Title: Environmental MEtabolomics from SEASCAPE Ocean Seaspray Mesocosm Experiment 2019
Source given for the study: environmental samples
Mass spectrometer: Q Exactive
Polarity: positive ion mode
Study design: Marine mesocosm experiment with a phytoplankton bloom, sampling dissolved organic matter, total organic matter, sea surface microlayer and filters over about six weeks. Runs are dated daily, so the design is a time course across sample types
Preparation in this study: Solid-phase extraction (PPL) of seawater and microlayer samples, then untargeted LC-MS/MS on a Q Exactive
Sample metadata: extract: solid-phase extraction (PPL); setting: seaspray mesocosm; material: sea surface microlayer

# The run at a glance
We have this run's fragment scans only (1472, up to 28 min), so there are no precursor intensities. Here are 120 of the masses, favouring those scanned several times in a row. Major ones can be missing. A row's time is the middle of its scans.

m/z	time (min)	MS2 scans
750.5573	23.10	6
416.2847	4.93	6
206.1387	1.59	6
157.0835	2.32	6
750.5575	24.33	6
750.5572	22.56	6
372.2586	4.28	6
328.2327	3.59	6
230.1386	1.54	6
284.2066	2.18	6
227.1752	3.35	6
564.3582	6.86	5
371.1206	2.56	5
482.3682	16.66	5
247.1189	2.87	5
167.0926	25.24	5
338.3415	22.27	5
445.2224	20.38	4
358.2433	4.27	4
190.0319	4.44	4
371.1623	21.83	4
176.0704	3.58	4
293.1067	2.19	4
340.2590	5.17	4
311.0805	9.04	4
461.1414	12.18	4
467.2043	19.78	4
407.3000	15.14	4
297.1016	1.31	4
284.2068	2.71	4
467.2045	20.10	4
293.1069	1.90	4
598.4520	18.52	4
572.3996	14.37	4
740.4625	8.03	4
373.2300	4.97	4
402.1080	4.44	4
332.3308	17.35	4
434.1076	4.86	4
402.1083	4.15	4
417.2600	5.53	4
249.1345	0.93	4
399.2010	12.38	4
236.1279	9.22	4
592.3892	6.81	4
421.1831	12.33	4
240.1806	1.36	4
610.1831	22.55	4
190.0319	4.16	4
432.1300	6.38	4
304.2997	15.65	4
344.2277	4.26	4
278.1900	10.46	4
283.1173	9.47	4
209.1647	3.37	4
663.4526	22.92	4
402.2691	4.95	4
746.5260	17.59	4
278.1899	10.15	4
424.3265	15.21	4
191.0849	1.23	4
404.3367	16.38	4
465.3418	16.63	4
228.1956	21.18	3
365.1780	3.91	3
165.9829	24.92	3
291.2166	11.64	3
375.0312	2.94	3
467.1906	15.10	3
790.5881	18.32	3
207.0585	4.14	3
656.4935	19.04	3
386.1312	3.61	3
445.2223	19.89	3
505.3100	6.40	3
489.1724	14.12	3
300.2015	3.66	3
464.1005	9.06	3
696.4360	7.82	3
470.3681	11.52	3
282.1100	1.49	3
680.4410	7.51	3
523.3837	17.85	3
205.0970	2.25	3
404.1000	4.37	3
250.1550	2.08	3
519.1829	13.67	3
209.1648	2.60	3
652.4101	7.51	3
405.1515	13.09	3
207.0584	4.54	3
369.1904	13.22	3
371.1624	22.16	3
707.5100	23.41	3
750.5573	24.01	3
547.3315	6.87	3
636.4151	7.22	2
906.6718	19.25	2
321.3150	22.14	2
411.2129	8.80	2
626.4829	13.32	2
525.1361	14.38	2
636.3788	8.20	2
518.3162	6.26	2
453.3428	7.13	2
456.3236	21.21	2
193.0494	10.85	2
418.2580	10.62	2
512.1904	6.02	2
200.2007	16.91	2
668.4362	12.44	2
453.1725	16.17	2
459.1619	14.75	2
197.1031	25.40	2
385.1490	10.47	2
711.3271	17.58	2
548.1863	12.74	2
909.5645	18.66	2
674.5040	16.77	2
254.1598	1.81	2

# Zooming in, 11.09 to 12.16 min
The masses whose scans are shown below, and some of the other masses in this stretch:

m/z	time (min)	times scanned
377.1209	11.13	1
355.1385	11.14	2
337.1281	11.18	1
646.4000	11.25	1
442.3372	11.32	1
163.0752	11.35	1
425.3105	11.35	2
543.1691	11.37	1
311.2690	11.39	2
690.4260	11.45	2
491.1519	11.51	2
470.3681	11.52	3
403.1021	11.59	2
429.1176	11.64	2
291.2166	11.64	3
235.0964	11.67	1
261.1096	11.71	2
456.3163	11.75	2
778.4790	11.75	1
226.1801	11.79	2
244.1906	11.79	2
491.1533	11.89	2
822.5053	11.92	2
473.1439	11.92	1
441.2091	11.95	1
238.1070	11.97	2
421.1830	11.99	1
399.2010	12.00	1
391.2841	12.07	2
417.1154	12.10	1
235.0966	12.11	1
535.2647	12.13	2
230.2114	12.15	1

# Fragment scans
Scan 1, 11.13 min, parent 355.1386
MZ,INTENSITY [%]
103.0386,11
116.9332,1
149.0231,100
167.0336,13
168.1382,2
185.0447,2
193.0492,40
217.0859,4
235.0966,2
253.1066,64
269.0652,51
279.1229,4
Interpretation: C17H23O8+; most likely C17H22O8 as [M+H]+. No structure assigned. Confidence 0.89. Likely class: Benzene and substituted derivatives.
Peaks: 279.1229: C15H19O5+ loss of C2H4O3 | 269.0652: C12H13O7+ loss of C5H10O | 253.1066: C13H17O5+ | 217.0859: C13H13O3+ | 193.0492: C10H9O4+ | 167.0336: C8H7O4+ | 149.0231: C8H5O3+ | 103.0386: C4H7O3+

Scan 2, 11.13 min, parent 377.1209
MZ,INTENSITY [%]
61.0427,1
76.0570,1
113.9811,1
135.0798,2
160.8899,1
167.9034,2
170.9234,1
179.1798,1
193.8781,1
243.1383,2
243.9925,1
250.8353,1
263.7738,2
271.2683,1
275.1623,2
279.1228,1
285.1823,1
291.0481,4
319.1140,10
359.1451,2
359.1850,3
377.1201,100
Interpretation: Elutes with scan 1, and the two masses fit one molecule, C17H22O8, as [M+H]+ there and [M+Na]+ here. The ion is then C17H22NaO8+.

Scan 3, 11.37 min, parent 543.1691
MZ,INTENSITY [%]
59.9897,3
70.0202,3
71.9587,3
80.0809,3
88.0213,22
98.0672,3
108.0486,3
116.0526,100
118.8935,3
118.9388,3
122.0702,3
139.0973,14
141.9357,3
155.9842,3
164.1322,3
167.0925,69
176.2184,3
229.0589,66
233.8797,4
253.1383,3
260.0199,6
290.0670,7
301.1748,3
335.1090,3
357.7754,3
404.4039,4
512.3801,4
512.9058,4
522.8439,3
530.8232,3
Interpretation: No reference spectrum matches. No confident formula. Low-mass fragments fit 167.0925 C7H11N4O+, 139.0973 C6H11N4+.

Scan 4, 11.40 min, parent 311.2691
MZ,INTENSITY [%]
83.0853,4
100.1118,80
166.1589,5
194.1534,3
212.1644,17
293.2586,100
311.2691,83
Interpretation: Tentatively 1,8-diazacycloicosane-9,20-dione, O=C1CCCCCCCCCCC(=O)NCCCCCCN1 (C18H34N2O2, [M+H]+). Confidence 0.52.
Structure candidates for C18H34N2O2 [M+H]+, most likely first: 1,8-diazacycloicosane-9,20-dione, O=C1CCCCCCCCCCC(=O)NCCCCCCN1: 0.52 | other: 0.48
Peaks: 311.2691: C18H35N2O2+ (precursor) | 293.2586: C18H33N2O+ loss of H2O | 212.1644: C12H22NO2+ loss of C6H13N | 166.1589: C11H20N+ | 100.1118: C6H14N+

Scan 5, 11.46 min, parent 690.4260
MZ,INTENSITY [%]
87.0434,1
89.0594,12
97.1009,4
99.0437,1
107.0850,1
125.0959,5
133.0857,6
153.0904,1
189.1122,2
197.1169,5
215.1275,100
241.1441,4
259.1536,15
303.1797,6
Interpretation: C31H64NO15+; most likely C31H60O15 as [M+NH4]+. No structure assigned. Confidence 0.98.
Structure candidates for C31H60O15 [M+NH4]+, most likely first: O=C(O)CCCCCCCC(=O)OCCOCCOCCOCCOCCOCCOCCOCCOCCOCCOCCO (in silico): 0.20 | other: 0.80
Peaks: 303.1797: C15H27O6+ | 259.1536: C13H23O5+ | 215.1275: C11H19O4+ | 197.1169: C11H17O3+ | 133.0857: C6H13O3+ | 125.0959: C8H13O+ | 89.0594: C4H9O2+

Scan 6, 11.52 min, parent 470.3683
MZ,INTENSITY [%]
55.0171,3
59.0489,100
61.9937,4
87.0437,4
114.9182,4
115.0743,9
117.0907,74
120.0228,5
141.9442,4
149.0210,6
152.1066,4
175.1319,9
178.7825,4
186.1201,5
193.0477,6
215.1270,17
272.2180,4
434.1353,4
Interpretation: C23H52NO8+; most likely C23H48O8 as [M+NH4]+. No structure assigned. Confidence 0.93. Likely class: Organooxygen compounds.
Structure candidates for C23H48O8 [M+NH4]+, most likely first: CCOCC(C)OCC(C)OCC(C)OCC(C)OCC(C)OCC(C)OCC(C)O: 0.19 | CCOC(C)COC(C)COC(C)COC(C)COC(C)COC(C)COC(C)CO: 0.18 | other: 0.63
Peaks: 215.1270: C11H19O4+ | 175.1319: C9H19O3+ | 152.1066: C9H14NO+ | 117.0907: C6H13O2+ | 115.0743: C6H11O2+ | 87.0437: C4H7O2+ | 59.0489: C3H7O+

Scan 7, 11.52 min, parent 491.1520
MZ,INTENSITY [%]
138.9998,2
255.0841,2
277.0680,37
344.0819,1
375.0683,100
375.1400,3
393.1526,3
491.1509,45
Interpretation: C22H28NaO11+; most likely C22H28O11 as [M+Na]+. No structure assigned. Confidence 0.97.
Peaks: 491.1509: C22H28NaO11+ (precursor) | 375.0683: C16H16NaO9+ | 277.0680: C12H14NaO6+

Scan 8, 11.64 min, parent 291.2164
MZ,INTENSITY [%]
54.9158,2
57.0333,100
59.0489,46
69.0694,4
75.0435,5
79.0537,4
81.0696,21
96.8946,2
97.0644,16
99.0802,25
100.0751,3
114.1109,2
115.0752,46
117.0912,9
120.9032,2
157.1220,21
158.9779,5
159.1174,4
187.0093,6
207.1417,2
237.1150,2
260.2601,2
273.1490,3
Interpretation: Tentatively C=CCOCC(C)OCC(C)OCC(C)OCC(C)O or a related isomer (C15H30O5, [M+H]+). Confidence 0.51.
Structure candidates for C15H30O5 [M+H]+, most likely first: C=CCOCC(C)OCC(C)OCC(C)OCC(C)O: 0.40 | 2-[2-[2-(2-prop-2-enoxypropoxy)propoxy]propoxy]propan-1-ol, C=CCOC(C)COC(C)COC(C)COC(C)CO: 0.18 | other: 0.42
Peaks: 157.1220: C9H17O2+ | 117.0912: C6H13O2+ | 115.0752: C6H11O2+ | 99.0802: C6H11O+ | 97.0644: C6H9O+ | 81.0696: C6H9+ | 79.0537: C6H7+ | 75.0435: C3H7O2+ | 59.0489: C3H7O+ | 57.0333: C3H5O+

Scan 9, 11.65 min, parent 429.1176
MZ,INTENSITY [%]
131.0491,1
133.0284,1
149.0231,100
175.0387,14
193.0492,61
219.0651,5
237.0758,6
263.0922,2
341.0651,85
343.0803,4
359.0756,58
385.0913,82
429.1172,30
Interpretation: Ion formula C22H21O9+; adduct and structure open. Confidence 0.99. Likely class: Carboxylic acids and derivatives.
Peaks: 429.1172: C22H21O9+ (precursor) | 385.0913: C20H17O8+ loss of C2H4O | 359.0756: C18H15O8+ loss of C4H6O | 343.0803: C18H15O7+ loss of C4H6O2 | 341.0651: C18H13O7+ loss of C4H8O2 | 237.0758: C12H13O5+ | 219.0651: C12H11O4+ | 193.0492: C10H9O4+ | 175.0387: C10H7O3+ | 149.0231: C8H5O3+

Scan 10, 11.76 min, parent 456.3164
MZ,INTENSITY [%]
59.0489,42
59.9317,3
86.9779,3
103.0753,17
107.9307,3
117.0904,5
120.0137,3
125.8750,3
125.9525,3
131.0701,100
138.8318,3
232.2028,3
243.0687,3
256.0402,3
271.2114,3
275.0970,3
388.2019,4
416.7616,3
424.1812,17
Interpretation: C21H46NO9+; most likely C21H42O9 as [M+NH4]+. No structure assigned. Confidence 0.94.
Structure candidates for C21H42O9 [M+NH4]+, most likely first: CC(O)COC(C)COC(C)COC(C)COC(C)COC(C)COC(C)C(=O)O (in silico): 0.14 | CC(O)COC(C)COC(C)COC(C)COC(C)COC(C)COCCC(=O)O: 0.05 | other: 0.81
Peaks: 131.0701: C6H11O3+ | 117.0904: C6H13O2+ | 103.0753: C5H11O2+ | 59.0489: C3H7O+

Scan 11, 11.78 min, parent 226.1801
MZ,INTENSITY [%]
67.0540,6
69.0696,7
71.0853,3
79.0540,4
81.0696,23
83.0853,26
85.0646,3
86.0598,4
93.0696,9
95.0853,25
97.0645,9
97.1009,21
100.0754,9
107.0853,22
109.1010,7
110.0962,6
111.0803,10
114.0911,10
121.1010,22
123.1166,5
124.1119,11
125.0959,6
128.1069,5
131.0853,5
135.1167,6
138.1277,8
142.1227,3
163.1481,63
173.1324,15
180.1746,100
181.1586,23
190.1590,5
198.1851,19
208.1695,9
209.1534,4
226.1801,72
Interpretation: Level 3: related to the [M+H-H2O]+ ion of Brassylic acid, O=C(O)CCCCCCCCCCCC(=O)O, with +HN -O (-0.9840 Da). That gives C13H24NO2+. The scaffold is a hypothesis.
Peaks: 226.1801: C13H24NO2+ (precursor) | 209.1534: C13H21O2+ loss of NH3 | 208.1695: C13H22NO+ loss of H2O | 190.1590: C13H20N+ loss of 2 H2O | 181.1586: C12H21O+ loss of CH3NO | 180.1746: C12H22N+ loss of CH2O2 | 173.1324: C13H17+ loss of 2 H2O + NH3 | 163.1481: C12H19+ loss of CH5NO2 | 138.1277: C9H16N+ loss of C4H8O2 | 135.1167: C10H15+ loss of C3H9NO2 | 131.0853: C10H11+ | 128.1069: C7H14NO+ loss of C6H10O | 125.0959: C8H13O+ | 124.1119: C8H14N+ | 123.1166: C9H15+ | 121.1010: C9H13+ | 114.0911: C6H12NO+ | 111.0803: C7H11O+ | 110.0962: C7H12N+ | 109.1010: C8H13+ | 107.0853: C8H11+ | 100.0754: C5H10NO+ | 97.1009: C7H13+ | 97.0645: C6H9O+ | 95.0853: C7H11+ | 93.0696: C7H9+ | 85.0646: C5H9O+ | 83.0853: C6H11+ | 81.0696: C6H9+ | 79.0540: C6H7+

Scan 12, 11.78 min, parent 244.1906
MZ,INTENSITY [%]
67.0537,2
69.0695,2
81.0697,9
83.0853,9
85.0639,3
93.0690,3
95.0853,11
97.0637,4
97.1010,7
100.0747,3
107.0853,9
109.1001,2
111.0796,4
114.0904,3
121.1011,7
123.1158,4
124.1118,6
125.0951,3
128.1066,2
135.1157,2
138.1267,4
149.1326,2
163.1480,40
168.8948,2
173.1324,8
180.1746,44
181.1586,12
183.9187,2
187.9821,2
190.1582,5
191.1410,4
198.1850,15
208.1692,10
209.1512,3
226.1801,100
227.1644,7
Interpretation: C13H26NO3+; most likely C13H25NO3 as [M+H]+. No structure assigned. Confidence 0.98. Likely class: Fatty Acyls.
Structure candidates for C13H25NO3 [M+H]+, most likely first: 13-amino-13-oxotridecanoic acid, NC(=O)CCCCCCCCCCCC(=O)O (in silico): 0.21 | other: 0.79
Peaks: 227.1644: C13H23O3+ loss of NH3 | 226.1801: C13H24NO2+ loss of H2O | 208.1692: C13H22NO+ loss of 2 H2O | 198.1850: C12H24NO+ loss of CH2O2 | 190.1582: C13H20N+ loss of 3 H2O | 181.1586: C12H21O+ loss of CH5NO2 | 180.1746: C12H22N+ loss of CH2O2 + H2O | 173.1324: C13H17+ | 163.1480: C12H19+ | 138.1267: C9H16N+ | 124.1118: C8H14N+ | 121.1011: C9H13+ | 111.0796: C7H11O+ | 107.0853: C8H11+ | 97.1010: C7H13+ | 95.0853: C7H11+ | 83.0853: C6H11+ | 81.0697: C6H9+

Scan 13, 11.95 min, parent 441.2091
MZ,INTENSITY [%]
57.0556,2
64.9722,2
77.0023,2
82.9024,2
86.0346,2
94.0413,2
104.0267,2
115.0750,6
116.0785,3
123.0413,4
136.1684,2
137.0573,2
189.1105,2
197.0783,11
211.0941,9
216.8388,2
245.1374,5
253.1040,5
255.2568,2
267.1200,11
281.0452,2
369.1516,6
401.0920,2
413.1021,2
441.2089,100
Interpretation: Tentative composition C20H34NaO9+. Confidence 0.61.
Peaks: 441.2089: C20H34NaO9+ (precursor) | 369.1516: C16H26NaO8+ loss of C4H8O | 267.1200: C12H20NaO5+ | 253.1040: C11H18NaO5+ | 245.1374: C12H21O5+ | 211.0941: C9H16NaO4+ | 197.0783: C8H14NaO4+ | 137.0573: C6H10NaO2+ | 123.0413: C5H8NaO2+ | 115.0750: C6H11O2+ | 94.0413: C6H6O+•

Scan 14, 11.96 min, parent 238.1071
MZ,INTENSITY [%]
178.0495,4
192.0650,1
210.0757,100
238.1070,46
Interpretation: Ion formula C12H16NO4+; adduct and structure open. Confidence 1.00.
Structure candidates for C12H15NO4 [M+H]+, most likely first: 5-O-ethyl 3-O-methyl 2,6-dimethylpyridine-3,5-dicarboxylate, CCOC(=O)c1cc(C(=O)OC)c(C)nc1C: 0.21 | other: 0.79
Peaks: 238.1070: C12H16NO4+ (precursor) | 210.0757: C10H12NO4+ loss of C2H4

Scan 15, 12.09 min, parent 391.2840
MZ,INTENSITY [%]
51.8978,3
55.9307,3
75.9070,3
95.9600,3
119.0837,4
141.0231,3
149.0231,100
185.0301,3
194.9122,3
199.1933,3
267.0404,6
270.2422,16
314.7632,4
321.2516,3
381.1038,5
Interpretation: Tentatively Diisooctyl phthalate, CC(C)CCCCCOC(=O)c1ccccc1C(=O)OCCCCCC(C)C or a related isomer (C24H38O4, [M+H]+). Confidence 0.60. Likely class: Benzene and substituted derivatives.
Structure candidates for C24H38O4 [M+H]+, most likely first: Dioctyl Phthalate, CCCCCCCCOC(=O)c1ccccc1C(=O)OCCCCCCCC: 0.06 | Di-n-2-propylpentylphthalate, CCCC(CCC)COC(=O)c1ccccc1C(=O)OCC(CCC)CCC: 0.06 | Diisooctyl phthalate, CC(C)CCCCCOC(=O)c1ccccc1C(=O)OCCCCCC(C)C: 0.06 | other: 0.82
Peaks: 149.0231: C8H5O3+

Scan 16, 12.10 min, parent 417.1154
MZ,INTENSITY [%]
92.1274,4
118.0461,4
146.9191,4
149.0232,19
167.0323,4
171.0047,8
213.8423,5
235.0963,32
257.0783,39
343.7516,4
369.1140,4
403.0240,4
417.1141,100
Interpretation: C19H22NaO9+; most likely C19H22O9 as [M+Na]+. No structure assigned. Confidence 0.88.
Peaks: 417.1141: C19H22NaO9+ (precursor) | 257.0783: C13H14NaO4+ | 235.0963: C13H15O4+ | 149.0232: C8H5O3+

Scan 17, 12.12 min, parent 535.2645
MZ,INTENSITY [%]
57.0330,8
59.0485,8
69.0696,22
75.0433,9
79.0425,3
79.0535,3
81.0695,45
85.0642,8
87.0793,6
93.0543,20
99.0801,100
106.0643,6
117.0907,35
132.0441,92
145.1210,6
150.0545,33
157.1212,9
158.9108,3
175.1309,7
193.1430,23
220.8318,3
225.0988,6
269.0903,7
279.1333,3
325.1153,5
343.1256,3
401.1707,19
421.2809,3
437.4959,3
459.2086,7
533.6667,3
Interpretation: C27H39N2O9+; most likely C27H38N2O9 as [M+H]+. No structure assigned. Confidence 0.75.
Peaks: 401.1707: C21H25N2O6+ | 193.1430: C9H21O4+ | 157.1212: C9H17O2+ | 150.0545: C8H8NO2+ | 145.1210: C8H17O2+ | 132.0441: C8H6NO+ | 117.0907: C6H13O2+ | 106.0643: C7H8N+ | 99.0801: C6H11O+ | 93.0543: C3H9O3+ | 87.0793: C5H11O+ | 85.0642: C5H9O+ | 81.0695: C6H9+ | 75.0433: C3H7O2+ | 69.0696: C5H9+ | 59.0485: C3H7O+ | 57.0330: C3H5O+

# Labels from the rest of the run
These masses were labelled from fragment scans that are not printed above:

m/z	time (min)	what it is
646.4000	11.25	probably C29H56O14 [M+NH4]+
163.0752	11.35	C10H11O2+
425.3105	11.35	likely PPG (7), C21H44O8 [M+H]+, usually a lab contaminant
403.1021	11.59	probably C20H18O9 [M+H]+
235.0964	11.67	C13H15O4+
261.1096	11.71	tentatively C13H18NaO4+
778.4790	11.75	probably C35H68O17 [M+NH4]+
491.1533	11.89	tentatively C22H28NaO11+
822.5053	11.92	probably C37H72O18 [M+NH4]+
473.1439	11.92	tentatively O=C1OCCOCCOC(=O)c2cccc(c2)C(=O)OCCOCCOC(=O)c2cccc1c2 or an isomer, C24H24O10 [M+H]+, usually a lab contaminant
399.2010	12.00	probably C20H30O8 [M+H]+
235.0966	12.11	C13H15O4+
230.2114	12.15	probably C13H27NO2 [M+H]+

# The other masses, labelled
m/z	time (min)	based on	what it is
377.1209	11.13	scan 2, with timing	probably [M+Na]+ of the molecule that gives 355.1385 (C17H22O8)
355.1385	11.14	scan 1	probably C17H22O8 [M+H]+
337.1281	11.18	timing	probably [M+H-H2O]+ of the molecule that gives 355.1385 (C17H22O8)
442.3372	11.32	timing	probably [M+NH4]+ of the molecule that gives 425.3105 (likely PPG (7)), usually a lab contaminant
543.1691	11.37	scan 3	unassigned
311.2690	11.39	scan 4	tentatively 1,8-diazacycloicosane-9,20-dione, C18H34N2O2 [M+H]+, usually a lab contaminant
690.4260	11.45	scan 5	probably C31H60O15 [M+NH4]+
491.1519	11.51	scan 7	probably C22H28O11 [M+Na]+
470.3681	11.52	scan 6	probably C23H48O8 [M+NH4]+
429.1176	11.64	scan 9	C22H21O9+
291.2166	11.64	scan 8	tentatively C=CCOCC(C)OCC(C)OCC(C)OCC(C)O or an isomer, C15H30O5 [M+H]+, usually a lab contaminant
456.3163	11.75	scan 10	probably C21H42O9 [M+NH4]+
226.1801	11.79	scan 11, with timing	probably [M+H-H2O]+ of the molecule that gives 244.1906 (C13H25NO3)
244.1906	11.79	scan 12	probably C13H25NO3 [M+H]+
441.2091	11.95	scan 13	tentatively C20H34NaO9+
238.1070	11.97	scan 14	C12H16NO4+
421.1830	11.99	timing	probably [M+Na]+ of the molecule that gives 399.2010 (C20H30O8)
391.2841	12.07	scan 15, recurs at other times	tentatively Diisooctyl phthalate or an isomer, C24H38O4 [M+H]+, usually a lab contaminant (perhaps background, or a peak's tail)
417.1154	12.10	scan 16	probably C19H22O9 [M+Na]+
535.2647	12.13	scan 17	probably C27H38N2O9 [M+H]+

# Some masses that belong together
- At 11.14 min, 3 masses probably come from one molecule, C17H22O8: 355.1385 [M+H]+, 377.1209 [M+Na]+ and 337.1281 [M+H-H2O]+.
- At 11.35 min, 2 masses probably come from one molecule, likely PPG (7) (C21H44O8), usually a lab contaminant: 425.3105 [M+H]+ and 442.3372 [M+NH4]+.
- At 11.79 min, 2 masses probably come from one molecule, C13H25NO3: 244.1906 [M+H]+ and 226.1801 [M+H-H2O]+.
- At 12.00 min, 2 masses probably come from one molecule, C20H30O8: 399.2010 [M+H]+ and 421.1830 [M+Na]+.